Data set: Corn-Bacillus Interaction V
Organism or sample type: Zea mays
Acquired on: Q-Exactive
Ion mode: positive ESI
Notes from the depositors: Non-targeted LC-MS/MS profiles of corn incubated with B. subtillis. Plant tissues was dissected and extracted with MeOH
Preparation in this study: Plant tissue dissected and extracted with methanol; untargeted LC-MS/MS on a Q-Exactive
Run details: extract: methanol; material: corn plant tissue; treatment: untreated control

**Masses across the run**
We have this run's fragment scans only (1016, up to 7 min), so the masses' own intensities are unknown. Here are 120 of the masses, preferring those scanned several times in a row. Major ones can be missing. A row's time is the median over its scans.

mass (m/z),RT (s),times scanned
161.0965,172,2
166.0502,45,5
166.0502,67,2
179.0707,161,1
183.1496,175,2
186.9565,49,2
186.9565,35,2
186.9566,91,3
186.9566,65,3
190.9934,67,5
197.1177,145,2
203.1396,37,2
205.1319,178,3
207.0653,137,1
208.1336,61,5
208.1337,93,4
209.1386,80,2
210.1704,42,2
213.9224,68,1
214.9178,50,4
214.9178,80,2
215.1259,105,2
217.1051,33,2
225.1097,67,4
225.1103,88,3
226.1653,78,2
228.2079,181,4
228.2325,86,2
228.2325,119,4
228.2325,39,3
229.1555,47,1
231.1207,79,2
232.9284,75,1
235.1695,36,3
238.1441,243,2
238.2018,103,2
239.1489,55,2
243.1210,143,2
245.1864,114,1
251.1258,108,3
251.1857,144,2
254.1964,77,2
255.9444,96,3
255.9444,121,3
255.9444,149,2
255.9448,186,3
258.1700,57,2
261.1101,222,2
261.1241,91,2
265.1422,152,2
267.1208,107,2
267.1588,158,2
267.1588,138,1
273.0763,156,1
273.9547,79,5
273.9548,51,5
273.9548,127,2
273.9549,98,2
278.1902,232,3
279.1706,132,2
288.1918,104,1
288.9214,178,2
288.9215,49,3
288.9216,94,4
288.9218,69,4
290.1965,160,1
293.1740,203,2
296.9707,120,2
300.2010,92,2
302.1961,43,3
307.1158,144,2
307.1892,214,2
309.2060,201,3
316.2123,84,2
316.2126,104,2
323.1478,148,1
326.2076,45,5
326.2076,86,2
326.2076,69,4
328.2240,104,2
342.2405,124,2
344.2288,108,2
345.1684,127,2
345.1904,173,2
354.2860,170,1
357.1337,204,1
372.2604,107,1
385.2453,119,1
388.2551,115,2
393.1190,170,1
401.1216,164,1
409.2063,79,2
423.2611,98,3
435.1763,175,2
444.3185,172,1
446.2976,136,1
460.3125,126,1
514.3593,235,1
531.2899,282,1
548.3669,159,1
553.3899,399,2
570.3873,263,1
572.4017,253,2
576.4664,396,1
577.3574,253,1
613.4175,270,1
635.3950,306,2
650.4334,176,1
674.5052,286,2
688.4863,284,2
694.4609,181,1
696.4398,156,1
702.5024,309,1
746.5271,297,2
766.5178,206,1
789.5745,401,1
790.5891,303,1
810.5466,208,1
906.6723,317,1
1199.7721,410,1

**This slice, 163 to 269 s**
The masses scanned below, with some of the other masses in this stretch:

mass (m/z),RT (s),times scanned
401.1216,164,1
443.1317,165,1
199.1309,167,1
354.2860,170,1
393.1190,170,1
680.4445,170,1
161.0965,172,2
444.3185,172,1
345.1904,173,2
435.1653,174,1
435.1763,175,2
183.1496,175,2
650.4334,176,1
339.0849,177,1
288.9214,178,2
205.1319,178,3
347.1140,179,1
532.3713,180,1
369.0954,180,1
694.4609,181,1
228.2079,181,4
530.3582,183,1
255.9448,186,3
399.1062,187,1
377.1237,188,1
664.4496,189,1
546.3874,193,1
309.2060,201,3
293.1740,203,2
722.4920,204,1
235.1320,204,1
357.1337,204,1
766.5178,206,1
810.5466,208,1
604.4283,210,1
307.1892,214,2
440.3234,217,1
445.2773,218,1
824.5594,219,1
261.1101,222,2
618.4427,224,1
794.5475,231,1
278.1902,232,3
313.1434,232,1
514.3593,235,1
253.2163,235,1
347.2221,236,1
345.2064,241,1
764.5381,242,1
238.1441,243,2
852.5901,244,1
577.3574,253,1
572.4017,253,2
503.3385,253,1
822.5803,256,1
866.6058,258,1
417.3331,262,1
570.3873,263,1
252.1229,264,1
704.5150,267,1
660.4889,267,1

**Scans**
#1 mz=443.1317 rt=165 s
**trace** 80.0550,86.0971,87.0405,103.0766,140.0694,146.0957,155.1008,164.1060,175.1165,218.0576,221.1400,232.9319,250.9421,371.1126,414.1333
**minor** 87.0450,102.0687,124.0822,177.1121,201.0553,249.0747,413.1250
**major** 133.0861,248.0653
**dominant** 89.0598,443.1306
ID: Small ions: 89.0598 C4H9O2+, 87.0450 C4H7O2+.

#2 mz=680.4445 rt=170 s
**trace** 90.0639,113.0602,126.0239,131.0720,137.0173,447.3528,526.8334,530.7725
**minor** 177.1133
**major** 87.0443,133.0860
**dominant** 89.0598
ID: Likely formula C30H62O15 ([M+NH4]+, ion C30H66NO15+). Class: Organooxygen compounds.
Chance of each structure for C30H62O15 [M+NH4]+:
- CCOCCOCCOCCOCCOCCOCCOCCOCCOCCOCCOCCOCCOCCOCCO 0.43
- OCCOCCOCCOCCOCCOCCOCCCCOCCOCCOCCOCCOCCOCCOCCO 0.17
- not listed 0.40
Annotated peaks:
- 177.1133: C8H17O4+
- 133.0860: C6H13O3+
- 113.0602: C6H9O2+
- 89.0598: C4H9O2+
- 87.0443: C4H7O2+

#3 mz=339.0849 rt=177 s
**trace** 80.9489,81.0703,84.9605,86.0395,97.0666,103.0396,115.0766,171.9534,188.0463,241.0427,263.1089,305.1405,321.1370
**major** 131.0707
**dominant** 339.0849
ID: Likely formula C17H16O6 ([M+Na]+, ion C17H16NaO6+). Another ion of the same compound would help confirm this.
Annotated peaks:
- 339.0849: C17H16NaO6+ precursor
- 188.0463: C11H8O3+•
- 131.0707: C6H11O3+
- 115.0766: C6H11O2+
- 103.0396: C4H7O3+
- 81.0703: C6H9+

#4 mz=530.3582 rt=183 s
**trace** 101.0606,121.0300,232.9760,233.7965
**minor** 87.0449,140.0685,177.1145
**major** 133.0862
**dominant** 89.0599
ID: Candidate ion formulas, none certain: C26H54NNaO6P+, score 0.32. Small ions: 89.0599 C4H9O2+, 87.0449 C4H7O2+.

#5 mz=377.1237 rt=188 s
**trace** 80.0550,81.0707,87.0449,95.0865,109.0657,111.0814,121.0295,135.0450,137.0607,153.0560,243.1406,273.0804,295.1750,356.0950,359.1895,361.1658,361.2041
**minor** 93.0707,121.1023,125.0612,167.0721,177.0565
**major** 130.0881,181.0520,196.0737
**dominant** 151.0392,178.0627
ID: Tentative composition C19H21O8+.
Annotated peaks:
- 196.0737: C10H12O4+•
- 178.0627: C10H10O3+•
- 151.0392: C8H7O3+
- 137.0607: C8H9O2+
- 135.0450: C8H7O2+
- 121.1023: C9H13+
- 121.0295: C7H5O2+
- 111.0814: C7H11O+
- 109.0657: C7H9O+
- 95.0865: C7H11+
- 93.0707: C7H9+
- 87.0449: C4H7O2+
- 81.0707: C6H9+

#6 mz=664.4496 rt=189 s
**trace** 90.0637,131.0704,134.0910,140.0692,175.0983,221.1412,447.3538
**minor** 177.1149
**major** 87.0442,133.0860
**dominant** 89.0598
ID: Likely formula C30H62O14 ([M+NH4]+, ion C30H66NO14+). Class: Organooxygen compounds.
Annotated peaks:
- 177.1149: C11H15NO+•
- 133.0860: C6H13O3+
- 131.0704: C6H11O3+
- 89.0598: C4H9O2+
- 87.0442: C4H7O2+

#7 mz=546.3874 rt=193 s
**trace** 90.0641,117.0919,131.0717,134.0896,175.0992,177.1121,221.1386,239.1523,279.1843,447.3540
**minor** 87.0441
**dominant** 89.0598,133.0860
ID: Likely formula C25H52O11 ([M+NH4]+, ion C25H56NO11+).
Chance of each structure for C25H52O11 [M+NH4]+:
- CC(CO)OCC(C)OCC(C)OCC(C)OCC(C)OCCOCCOCCOCCOCCO (in silico) 0.11
- CC(O)COC(C)COC(C)COC(C)COC(C)COCCOCCOCCOCCOCCO (in silico) 0.05
- not listed 0.84
Annotated peaks:
- 221.1386: C10H21O5+
- 177.1121: C8H17O4+
- 133.0860: C6H13O3+
- 89.0598: C4H9O2+
- 87.0441: C4H7O2+

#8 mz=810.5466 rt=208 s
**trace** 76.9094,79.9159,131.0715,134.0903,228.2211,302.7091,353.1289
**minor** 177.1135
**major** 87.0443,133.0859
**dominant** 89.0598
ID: Small ions: 89.0598 C4H9O2+, 87.0443 C4H7O2+.

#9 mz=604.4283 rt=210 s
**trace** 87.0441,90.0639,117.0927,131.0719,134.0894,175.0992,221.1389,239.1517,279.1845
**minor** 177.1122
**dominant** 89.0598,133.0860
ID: Likely formula C28H58O12 ([M+NH4]+, ion C28H62NO12+).
Chance of each structure for C28H58O12 [M+NH4]+:
- CC(CO)OCC(C)OCC(C)OCC(C)OCC(C)OCC(C)OCCOCCOCCOCCOCCO (in silico) 0.09
- CC(O)COC(C)COC(C)COC(C)COC(C)COC(C)COCCOCCOCCOCCOCCO (in silico) 0.04
- not listed 0.87
Annotated peaks:
- 221.1389: C10H21O5+
- 177.1122: C8H17O4+
- 133.0860: C6H13O3+
- 89.0598: C4H9O2+
- 87.0441: C4H7O2+

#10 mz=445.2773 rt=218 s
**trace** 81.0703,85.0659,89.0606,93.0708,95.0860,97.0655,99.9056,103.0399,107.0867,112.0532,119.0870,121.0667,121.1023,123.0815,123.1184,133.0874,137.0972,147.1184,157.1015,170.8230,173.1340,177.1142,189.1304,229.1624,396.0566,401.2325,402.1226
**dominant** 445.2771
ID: Likely formula C21H42O8 ([M+Na]+, ion C21H42NaO8+). Class: Organooxygen compounds. Another ion of the same compound would help confirm this.
Annotated peaks:
- 445.2771: C21H42NaO8+ precursor
- 157.1015: C12H13+
- 137.0972: C9H13O+
- 123.0815: C8H11O+
- 121.1023: C9H13+
- 107.0867: C8H11+
- 103.0399: C4H7O3+
- 97.0655: C6H9O+
- 95.0860: C7H11+
- 93.0708: C7H9+
- 89.0606: C4H9O2+
- 85.0659: C5H9O+
- 81.0703: C6H9+

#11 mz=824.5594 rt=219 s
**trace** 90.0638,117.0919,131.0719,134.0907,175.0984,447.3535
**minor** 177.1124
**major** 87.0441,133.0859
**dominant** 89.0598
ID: Small ions: 117.0919 C6H13O2+, 89.0598 C4H9O2+, 87.0441 C4H7O2+.

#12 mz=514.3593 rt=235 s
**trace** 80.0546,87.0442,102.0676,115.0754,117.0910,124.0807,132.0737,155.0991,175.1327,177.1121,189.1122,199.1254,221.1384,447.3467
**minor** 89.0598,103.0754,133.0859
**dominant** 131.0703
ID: Likely formula C24H48O10 ([M+NH4]+, ion C24H52NO10+).
Annotated peaks:
- 221.1384: C10H21O5+
- 189.1122: C9H17O4+
- 177.1121: C8H17O4+
- 133.0859: C6H13O3+
- 131.0703: C6H11O3+
- 117.0910: C6H13O2+
- 103.0754: C5H11O2+
- 89.0598: C4H9O2+
- 87.0442: C4H7O2+

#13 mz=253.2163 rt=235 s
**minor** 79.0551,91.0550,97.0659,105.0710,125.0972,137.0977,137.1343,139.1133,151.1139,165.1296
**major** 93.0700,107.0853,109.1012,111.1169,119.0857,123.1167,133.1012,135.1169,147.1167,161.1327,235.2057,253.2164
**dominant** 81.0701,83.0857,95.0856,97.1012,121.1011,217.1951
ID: The ion is C16H29O2+.
Annotated peaks:
- 253.2164: C16H29O2+ precursor
- 235.2057: C16H27O+
- 217.1951: C16H25+
- 135.1169: C10H15+
- 133.1012: C10H13+
- 125.0972: C8H13O+
- 123.1167: C9H15+
- 121.1011: C9H13+
- 119.0857: C9H11+
- 111.1169: C8H15+
- 109.1012: C8H13+
- 107.0853: C8H11+
- 105.0710: C8H9+
- 97.1012: C7H13+
- 97.0659: C6H9O+
- 95.0856: C7H11+
- 93.0700: C7H9+
- 91.0550: C7H7+
- 83.0857: C6H11+
- 81.0701: C6H9+
- 79.0551: C6H7+

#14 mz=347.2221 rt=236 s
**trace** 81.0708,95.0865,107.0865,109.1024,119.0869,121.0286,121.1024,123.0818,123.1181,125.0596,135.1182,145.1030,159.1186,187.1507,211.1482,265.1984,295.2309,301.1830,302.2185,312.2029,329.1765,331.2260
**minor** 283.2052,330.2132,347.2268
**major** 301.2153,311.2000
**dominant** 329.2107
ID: C21H31O4+ fits the precursor's mass; [M+H]+ of C21H30O4. Structure not assigned.
Annotated peaks:
- 329.2107: C21H29O3+
- 311.2000: C21H27O2+
- 301.2153: C20H29O2+
- 283.2052: C20H27O+
- 211.1482: C16H19+
- 125.0596: C7H9O2+
- 121.1024: C9H13+
- 121.0286: C7H5O2+
- 109.1024: C8H13+
- 107.0865: C8H11+
- 95.0865: C7H11+
- 81.0708: C6H9+

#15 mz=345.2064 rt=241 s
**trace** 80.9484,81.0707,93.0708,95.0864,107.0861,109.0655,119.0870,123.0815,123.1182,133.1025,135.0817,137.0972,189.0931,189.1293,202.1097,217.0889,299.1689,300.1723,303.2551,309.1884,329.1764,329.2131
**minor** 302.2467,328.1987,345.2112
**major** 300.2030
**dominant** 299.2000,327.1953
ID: Likely formula C21H28O4 ([M+H]+, ion C21H29O4+).
Chance of each structure for C21H28O4 [M+H]+:
- 11-Nor-9-carboxy-.DELTA.9-THC, CCCCCc1cc(O)c2c(c1)OC(C)(C)C1CCC(C(=O)O)=CC21 0.10
- CC1=C2C(O)C(=O)OC3CC4C(C)(C)C(=O)C=CC4(C)C(CC1)C23C 0.06
- not listed 0.84
Annotated peaks:
- 327.1953: C21H27O3+
- 299.2000: C20H27O2+
- 95.0864: C7H11+
- 81.0707: C6H9+

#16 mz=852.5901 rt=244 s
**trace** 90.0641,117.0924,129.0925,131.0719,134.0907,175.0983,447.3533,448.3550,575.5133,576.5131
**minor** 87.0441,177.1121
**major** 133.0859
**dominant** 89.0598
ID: Small ions: 89.0598 C4H9O2+, 87.0441 C4H7O2+.

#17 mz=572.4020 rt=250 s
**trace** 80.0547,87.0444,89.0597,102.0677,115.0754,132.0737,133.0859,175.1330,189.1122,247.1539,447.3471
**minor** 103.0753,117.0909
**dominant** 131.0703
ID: Likely formula C27H54O11 ([M+NH4]+, ion C27H58NO11+).
Chance of each structure for C27H54O11 [M+NH4]+:
- CC(O)COC(C)COC(C)COC(C)COC(C)COC(C)COC(C)COC(C)COC(C)C(=O)O (in silico) 0.21
- CC(O)COC(C)COC(C)COC(C)C(=O)OC(C)COC(C)COC(C)COC(C)COC(C)CO 0.06
- CC(O)COC(C)COC(C)COC(C)COC(C)COC(C)COC(C)COC(C)COCCC(=O)O 0.04
- not listed 0.69
Annotated peaks:
- 189.1122: C9H17O4+
- 131.0703: C6H11O3+
- 117.0909: C6H13O2+
- 115.0754: C6H11O2+
- 103.0753: C5H11O2+
- 89.0597: C4H9O2+

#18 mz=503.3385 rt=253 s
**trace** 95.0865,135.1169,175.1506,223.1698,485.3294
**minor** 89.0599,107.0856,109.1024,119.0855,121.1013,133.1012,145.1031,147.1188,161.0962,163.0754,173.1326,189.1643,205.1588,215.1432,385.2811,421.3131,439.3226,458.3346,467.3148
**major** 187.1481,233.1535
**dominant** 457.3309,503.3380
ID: Likely formula C30H46O6 ([M+H]+, ion C30H47O6+). Class: Prenol lipids.
Annotated peaks:
- 503.3380: C30H47O6+ precursor
- 485.3294: C30H45O5+
- 467.3148: C30H43O4+
- 457.3309: C29H45O4+
- 439.3226: C29H43O3+
- 421.3131: C29H41O2+
- 233.1535: C15H21O2+
- 223.1698: C14H23O2+
- 215.1432: C15H19O+
- 205.1588: C14H21O+
- 189.1643: C14H21+
- 187.1481: C14H19+
- 173.1326: C13H17+
- 163.0754: C10H11O2+
- 161.0962: C11H13O+
- 135.1169: C10H15+
- 133.1012: C10H13+
- 121.1013: C9H13+
- 119.0855: C9H11+
- 109.1024: C8H13+
- 107.0856: C8H11+
- 95.0865: C7H11+

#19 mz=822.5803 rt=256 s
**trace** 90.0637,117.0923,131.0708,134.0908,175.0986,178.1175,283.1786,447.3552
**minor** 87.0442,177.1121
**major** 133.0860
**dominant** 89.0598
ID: Likely formula C39H80O16 ([M+NH4]+, ion C39H84NO16+). Class: Organooxygen compounds.
Chance of each structure for C39H80O16 [M+NH4]+:
- CCCCCCCCCOCCOCCOCCOCCOCCOCCOCCOCCOCCOCCOCCOCCOCCOCCOCCO 0.34
- CCCCCCC(C)COCCOCCOCCOCCOCCOCCOCCOCCOCCOCCOCCOCCOCCOCCOCCO (in silico) 0.03
- not listed 0.63
Annotated peaks:
- 177.1121: C8H17O4+
- 133.0860: C6H13O3+
- 117.0923: C6H13O2+
- 89.0598: C4H9O2+
- 87.0442: C4H7O2+

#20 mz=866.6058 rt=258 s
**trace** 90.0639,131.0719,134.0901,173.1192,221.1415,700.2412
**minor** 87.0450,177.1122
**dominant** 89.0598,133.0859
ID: [M+NH4]+ of C41H84O17; a weak lead is CCCCCCCCCOCCOCCOCCOCCOCCOCCOCCOCCOCCOCCOCCOCCOCCOCCOCCOCCO or something close to it.
Chance of each structure for C41H84O17 [M+NH4]+:
- CCCCCCCCCOCCOCCOCCOCCOCCOCCOCCOCCOCCOCCOCCOCCOCCOCCOCCOCCO 0.41
- not listed 0.59
Annotated peaks:
- 177.1122: C8H17O4+
- 133.0859: C6H13O3+
- 89.0598: C4H9O2+
- 87.0450: C4H7O2+

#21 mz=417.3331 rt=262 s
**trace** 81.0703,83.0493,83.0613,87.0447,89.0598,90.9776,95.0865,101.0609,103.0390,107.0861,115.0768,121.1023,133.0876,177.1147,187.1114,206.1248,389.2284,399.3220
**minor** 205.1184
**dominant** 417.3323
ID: Formula only (level 4): C22H44N2O5, [M+H]+.
Annotated peaks:
- 417.3323: C22H45N2O5+ precursor
- 399.3220: C22H43N2O4+
- 205.1184: C8H17N2O4+
- 187.1114: C13H15O+
- 103.0390: C4H7O3+
- 101.0609: C5H9O2+
- 95.0865: C7H11+
- 83.0613: C4H7N2+
- 83.0493: C5H7O+
- 81.0703: C6H9+

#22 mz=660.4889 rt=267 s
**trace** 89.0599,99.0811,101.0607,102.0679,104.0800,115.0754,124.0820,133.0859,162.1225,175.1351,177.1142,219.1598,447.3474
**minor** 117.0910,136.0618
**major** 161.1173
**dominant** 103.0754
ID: Likely formula C32H66O12 ([M+NH4]+, ion C32H70NO12+).
Chance of each structure for C32H66O12 [M+NH4]+:
- CC(O)COC(C)COC(C)COC(C)COC(C)COC(C)COC(C)COC(C)COC(C)COC(C)COCCO (in silico) 0.08
- CC(CO)OCC(C)OCC(C)OCC(C)OCC(C)OCC(C)OCC(C)OCC(C)OCC(C)OCC(C)OCCO (in silico) 0.04
- CCOCC(O)COC(C)COC(C)COC(C)COC(C)COC(C)COC(C)COC(C)COC(C)COC(C)CO 0.04
- COCCOCCOC(C)COC(C)COC(C)COC(C)COC(C)COC(C)COC(C)COC(C)COCCOC (in silico) 0.03
- not listed 0.81
Annotated peaks:
- 219.1598: C11H23O4+
- 161.1173: C8H17O3+
- 133.0859: C6H13O3+
- 117.0910: C6H13O2+
- 115.0754: C6H11O2+
- 103.0754: C5H11O2+
- 101.0607: C5H9O2+
- 89.0599: C4H9O2+

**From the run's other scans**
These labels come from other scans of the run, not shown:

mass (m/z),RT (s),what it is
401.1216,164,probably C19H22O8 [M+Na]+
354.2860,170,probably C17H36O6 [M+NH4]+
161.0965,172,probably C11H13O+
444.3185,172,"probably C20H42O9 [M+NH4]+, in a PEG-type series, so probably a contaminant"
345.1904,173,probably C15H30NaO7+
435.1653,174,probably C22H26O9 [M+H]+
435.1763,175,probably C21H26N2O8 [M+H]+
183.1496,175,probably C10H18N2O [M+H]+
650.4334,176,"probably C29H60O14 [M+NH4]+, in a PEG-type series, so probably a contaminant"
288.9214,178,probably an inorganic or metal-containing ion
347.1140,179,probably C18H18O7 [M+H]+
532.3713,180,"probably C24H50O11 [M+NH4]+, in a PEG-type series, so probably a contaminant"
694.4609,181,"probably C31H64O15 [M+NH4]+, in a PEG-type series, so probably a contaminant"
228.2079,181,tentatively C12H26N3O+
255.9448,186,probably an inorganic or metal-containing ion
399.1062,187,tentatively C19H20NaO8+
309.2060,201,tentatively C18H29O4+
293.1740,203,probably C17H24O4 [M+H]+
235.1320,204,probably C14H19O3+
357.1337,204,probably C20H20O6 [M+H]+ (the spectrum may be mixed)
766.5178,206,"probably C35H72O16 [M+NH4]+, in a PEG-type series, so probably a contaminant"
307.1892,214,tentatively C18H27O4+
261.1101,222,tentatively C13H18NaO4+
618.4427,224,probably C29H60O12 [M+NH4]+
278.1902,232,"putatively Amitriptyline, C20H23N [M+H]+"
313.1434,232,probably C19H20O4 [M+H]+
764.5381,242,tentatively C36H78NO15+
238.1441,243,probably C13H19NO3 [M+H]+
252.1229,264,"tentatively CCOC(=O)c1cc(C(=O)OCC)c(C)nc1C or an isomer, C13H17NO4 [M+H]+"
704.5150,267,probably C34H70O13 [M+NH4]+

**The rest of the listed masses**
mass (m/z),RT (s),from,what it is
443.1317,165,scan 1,no label
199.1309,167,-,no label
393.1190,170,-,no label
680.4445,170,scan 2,probably C30H62O15 [M+NH4]+
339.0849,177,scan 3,probably C17H16O6 [M+Na]+
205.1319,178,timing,probably [M+Na]+ of the molecule that gives 183.1496 (C10H18N2O)
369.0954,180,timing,probably [M+Na]+ of the molecule that gives 347.1140 (C18H18O7)
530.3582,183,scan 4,no label
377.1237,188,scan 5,tentatively C19H21O8+
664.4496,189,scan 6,"probably C30H62O14 [M+NH4]+, in a PEG-type series, so probably a contaminant"
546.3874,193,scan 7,"probably C25H52O11 [M+NH4]+, in a PEG-type series, so probably a contaminant"
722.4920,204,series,"likely an ethoxylated polymer, one of a series with steps of C2H4O"
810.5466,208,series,"likely an ethoxylated polymer, one of a series with steps of C2H4O"
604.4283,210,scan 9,probably C28H58O12 [M+NH4]+
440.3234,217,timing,probably [M+NH4]+ of the molecule that gives 445.2773 (C21H42O8)
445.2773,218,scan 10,probably C21H42O8 [M+Na]+
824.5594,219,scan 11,no label
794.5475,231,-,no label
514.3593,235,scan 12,probably C24H48O10 [M+NH4]+
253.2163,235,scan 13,C16H29O2+
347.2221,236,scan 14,probably C21H30O4 [M+H]+
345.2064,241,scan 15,probably C21H28O4 [M+H]+
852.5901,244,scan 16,no label
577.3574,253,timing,probably [M+Na]+ of the molecule that gives 572.4017 (C27H54O11)
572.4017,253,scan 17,probably C27H54O11 [M+NH4]+
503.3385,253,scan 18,probably C30H46O6 [M+H]+
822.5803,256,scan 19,probably C39H80O16 [M+NH4]+
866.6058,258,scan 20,"tentatively CCCCCCCCCOCCOCCOCCOCCOCCOCCOCCOCCOCCOCCOCCOCCOCCOCCOCCOCCO or an isomer, C41H84O17 [M+NH4]+, usually a lab contaminant"
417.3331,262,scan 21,probably C22H44N2O5 [M+H]+
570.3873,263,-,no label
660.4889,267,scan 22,probably C32H66O12 [M+NH4]+

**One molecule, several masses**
- At 175 s, 2 masses probably come from one molecule, C10H18N2O: 183.1496 [M+H]+ and 205.1319 [M+Na]+.
- At 179 s, 2 masses probably come from one molecule, C18H18O7: 347.1140 [M+H]+ and 369.0954 [M+Na]+.
- At 218 s, 2 masses probably come from one molecule, C21H42O8: 445.2773 [M+Na]+ and 440.3234 [M+NH4]+.
- At 253 s, 2 masses probably come from one molecule, C27H54O11: 572.4017 [M+NH4]+ and 577.3574 [M+Na]+.